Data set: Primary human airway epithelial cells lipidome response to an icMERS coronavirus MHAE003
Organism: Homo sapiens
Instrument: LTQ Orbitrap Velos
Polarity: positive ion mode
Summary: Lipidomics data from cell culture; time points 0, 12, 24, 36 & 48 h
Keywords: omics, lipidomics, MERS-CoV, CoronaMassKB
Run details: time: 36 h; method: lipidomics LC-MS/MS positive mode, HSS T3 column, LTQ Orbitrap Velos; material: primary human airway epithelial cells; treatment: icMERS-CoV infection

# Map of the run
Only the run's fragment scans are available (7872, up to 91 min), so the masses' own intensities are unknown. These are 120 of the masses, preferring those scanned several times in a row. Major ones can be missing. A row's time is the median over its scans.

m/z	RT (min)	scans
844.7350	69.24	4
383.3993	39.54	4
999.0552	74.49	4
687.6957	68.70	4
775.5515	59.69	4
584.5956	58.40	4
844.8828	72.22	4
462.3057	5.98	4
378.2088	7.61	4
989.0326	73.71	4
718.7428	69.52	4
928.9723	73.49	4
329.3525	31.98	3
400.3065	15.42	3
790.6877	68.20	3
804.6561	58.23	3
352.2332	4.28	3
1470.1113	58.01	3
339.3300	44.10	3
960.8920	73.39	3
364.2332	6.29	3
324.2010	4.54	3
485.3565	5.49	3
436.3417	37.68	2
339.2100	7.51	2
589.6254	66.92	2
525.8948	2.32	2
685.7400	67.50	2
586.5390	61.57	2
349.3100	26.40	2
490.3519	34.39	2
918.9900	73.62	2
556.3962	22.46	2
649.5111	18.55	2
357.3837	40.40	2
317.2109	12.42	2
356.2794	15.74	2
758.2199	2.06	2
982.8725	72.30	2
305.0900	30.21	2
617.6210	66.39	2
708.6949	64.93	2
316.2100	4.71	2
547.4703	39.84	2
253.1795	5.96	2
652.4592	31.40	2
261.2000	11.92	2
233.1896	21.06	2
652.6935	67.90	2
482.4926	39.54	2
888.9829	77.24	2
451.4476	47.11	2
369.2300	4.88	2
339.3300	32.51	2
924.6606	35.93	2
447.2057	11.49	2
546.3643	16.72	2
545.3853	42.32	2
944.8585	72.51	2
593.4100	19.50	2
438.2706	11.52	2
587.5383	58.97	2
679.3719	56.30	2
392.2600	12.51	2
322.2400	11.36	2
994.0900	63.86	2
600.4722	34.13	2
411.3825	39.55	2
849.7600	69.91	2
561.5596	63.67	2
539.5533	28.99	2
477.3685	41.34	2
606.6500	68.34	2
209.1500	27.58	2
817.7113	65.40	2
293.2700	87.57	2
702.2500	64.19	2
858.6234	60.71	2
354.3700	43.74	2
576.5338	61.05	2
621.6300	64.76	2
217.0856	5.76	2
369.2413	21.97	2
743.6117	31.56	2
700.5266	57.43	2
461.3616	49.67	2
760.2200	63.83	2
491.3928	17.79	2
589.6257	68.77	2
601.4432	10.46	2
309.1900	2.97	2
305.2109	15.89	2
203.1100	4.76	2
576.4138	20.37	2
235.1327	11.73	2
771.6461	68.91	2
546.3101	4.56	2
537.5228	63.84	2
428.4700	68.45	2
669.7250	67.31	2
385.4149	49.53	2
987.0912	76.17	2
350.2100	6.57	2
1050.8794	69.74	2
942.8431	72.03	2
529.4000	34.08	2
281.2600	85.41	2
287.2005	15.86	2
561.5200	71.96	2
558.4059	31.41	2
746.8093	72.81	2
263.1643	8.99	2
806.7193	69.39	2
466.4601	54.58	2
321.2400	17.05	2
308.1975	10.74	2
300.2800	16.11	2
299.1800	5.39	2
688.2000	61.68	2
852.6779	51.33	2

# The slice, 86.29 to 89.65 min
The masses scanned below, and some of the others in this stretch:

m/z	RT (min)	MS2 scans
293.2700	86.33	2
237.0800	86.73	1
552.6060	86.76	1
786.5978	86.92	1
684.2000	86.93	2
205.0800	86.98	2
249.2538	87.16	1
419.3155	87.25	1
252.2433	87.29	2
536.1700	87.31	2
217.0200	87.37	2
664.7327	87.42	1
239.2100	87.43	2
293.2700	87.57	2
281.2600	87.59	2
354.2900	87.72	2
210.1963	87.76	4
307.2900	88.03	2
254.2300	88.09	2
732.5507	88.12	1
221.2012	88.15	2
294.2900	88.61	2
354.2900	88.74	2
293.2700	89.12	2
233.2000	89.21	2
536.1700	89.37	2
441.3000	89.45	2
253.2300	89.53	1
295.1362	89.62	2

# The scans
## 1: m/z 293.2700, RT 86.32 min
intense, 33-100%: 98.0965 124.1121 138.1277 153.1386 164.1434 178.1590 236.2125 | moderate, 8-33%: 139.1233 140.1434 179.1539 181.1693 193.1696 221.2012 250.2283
C17H33N4+; most likely C17H32N4 as [M+H]+. No structure assigned.

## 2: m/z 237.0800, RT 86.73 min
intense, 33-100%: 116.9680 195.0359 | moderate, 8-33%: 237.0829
Likely inorganic or metal-containing ion.

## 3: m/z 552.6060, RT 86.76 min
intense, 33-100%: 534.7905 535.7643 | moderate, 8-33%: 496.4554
Tentative composition C37H78NO+. This scan alone may not settle the call.

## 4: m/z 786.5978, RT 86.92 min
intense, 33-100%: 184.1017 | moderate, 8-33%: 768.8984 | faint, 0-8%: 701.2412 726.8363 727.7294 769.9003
Tentative composition C44H85NO8P+.

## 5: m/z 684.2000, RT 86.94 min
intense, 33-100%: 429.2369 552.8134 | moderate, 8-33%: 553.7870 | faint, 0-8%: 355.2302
Likely siloxane background ion. This scan alone may not settle the call.

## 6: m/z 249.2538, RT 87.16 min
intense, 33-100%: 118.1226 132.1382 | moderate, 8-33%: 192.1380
Fragments with one fitting formula: 132.1382 C7H18NO+, 118.1226 C6H16NO+. No formula scored well. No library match.

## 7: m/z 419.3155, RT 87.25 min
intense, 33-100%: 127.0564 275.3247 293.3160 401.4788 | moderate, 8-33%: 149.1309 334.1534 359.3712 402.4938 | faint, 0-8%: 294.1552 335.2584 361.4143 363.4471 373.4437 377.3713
Tentative composition C26H43O4+. This scan alone may not settle the call. Much of the strong signal is not assigned to this ion.

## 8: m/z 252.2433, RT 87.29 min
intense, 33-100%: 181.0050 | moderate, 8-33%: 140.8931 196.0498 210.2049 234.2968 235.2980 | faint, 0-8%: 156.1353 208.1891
Composition C15H30N3+; not identified further. This scan alone may not settle the call. Much of the strong signal is not assigned to this ion.

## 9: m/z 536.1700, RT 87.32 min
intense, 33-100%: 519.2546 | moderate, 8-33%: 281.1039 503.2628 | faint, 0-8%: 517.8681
Likely siloxane background ion. This scan alone may not settle the call.

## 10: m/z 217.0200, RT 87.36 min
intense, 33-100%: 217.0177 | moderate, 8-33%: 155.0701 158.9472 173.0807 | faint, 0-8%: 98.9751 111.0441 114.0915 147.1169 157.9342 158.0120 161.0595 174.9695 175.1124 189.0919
No formula scored well. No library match.

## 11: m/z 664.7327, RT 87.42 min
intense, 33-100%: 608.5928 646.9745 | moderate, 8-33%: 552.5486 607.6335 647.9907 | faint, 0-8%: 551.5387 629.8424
Likely inorganic or metal-containing ion.

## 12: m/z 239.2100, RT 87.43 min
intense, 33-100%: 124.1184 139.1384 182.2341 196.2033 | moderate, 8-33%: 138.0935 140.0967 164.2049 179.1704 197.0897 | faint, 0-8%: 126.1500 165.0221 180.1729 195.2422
Composition C14H27N2O+; not identified further. This scan alone may not settle the call. Much of the strong signal is not assigned to this ion.

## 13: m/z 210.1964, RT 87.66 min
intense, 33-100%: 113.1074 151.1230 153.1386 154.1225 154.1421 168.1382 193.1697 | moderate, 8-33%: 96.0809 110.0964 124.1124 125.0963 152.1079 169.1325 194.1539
Neutral losses: NH3 to 193.1697, C3H9N to 151.1230. C12H24N3+; most likely C12H23N3 as [M+H]+. No structure assigned. This scan alone may not settle the call.

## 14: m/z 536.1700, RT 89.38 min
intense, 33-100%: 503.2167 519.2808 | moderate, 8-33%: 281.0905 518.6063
Likely siloxane background ion. This scan alone may not settle the call.

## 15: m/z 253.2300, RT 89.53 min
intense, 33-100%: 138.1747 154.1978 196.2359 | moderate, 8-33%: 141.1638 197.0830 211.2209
Neutral losses: C2H2O to 211.2209. No formula scored well. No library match.

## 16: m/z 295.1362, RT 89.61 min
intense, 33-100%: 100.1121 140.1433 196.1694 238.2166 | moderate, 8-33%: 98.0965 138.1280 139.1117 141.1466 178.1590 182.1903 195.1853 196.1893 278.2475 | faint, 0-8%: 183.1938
Fragments with one fitting formula: 100.1121 C6H14N+, 98.0965 C6H12N+. No formula scored well. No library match.

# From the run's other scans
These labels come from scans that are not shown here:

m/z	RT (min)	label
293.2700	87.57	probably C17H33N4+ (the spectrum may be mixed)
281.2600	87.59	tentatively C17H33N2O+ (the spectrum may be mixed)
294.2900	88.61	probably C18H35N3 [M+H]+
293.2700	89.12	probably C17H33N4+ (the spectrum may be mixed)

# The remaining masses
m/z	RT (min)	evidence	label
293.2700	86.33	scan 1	probably C17H32N4 [M+H]+
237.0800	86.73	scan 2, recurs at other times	probably an inorganic or metal-containing ion (perhaps background, or a peak's tail)
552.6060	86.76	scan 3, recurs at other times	tentatively C37H78NO+ (perhaps background, or a peak's tail)
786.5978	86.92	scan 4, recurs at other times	tentatively C44H85NO8P+ (perhaps background, or a peak's tail)
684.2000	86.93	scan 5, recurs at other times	probably a siloxane background ion (perhaps background, or a peak's tail)
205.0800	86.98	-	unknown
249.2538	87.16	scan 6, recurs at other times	unknown (perhaps background, or a peak's tail)
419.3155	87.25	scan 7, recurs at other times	tentatively C26H43O4+ (the spectrum may be mixed) (perhaps background, or a peak's tail)
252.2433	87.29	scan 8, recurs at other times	probably C15H30N3+ (the spectrum may be mixed) (perhaps background, or a peak's tail)
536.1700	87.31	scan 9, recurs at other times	probably a siloxane background ion (perhaps background, or a peak's tail)
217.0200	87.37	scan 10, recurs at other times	unknown (perhaps background, or a peak's tail)
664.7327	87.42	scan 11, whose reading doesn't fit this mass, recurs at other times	unknown (perhaps background, or a peak's tail)
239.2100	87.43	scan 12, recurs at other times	probably C14H27N2O+ (the spectrum may be mixed) (perhaps background, or a peak's tail)
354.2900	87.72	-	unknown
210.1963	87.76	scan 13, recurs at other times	probably C12H23N3 [M+H]+ (perhaps background, or a peak's tail)
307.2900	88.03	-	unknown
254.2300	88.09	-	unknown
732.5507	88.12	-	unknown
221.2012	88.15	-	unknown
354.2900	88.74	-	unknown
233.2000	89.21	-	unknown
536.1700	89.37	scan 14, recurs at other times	probably a siloxane background ion (perhaps background, or a peak's tail)
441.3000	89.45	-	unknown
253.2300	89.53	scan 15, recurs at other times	unknown (perhaps background, or a peak's tail)
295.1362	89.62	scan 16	unknown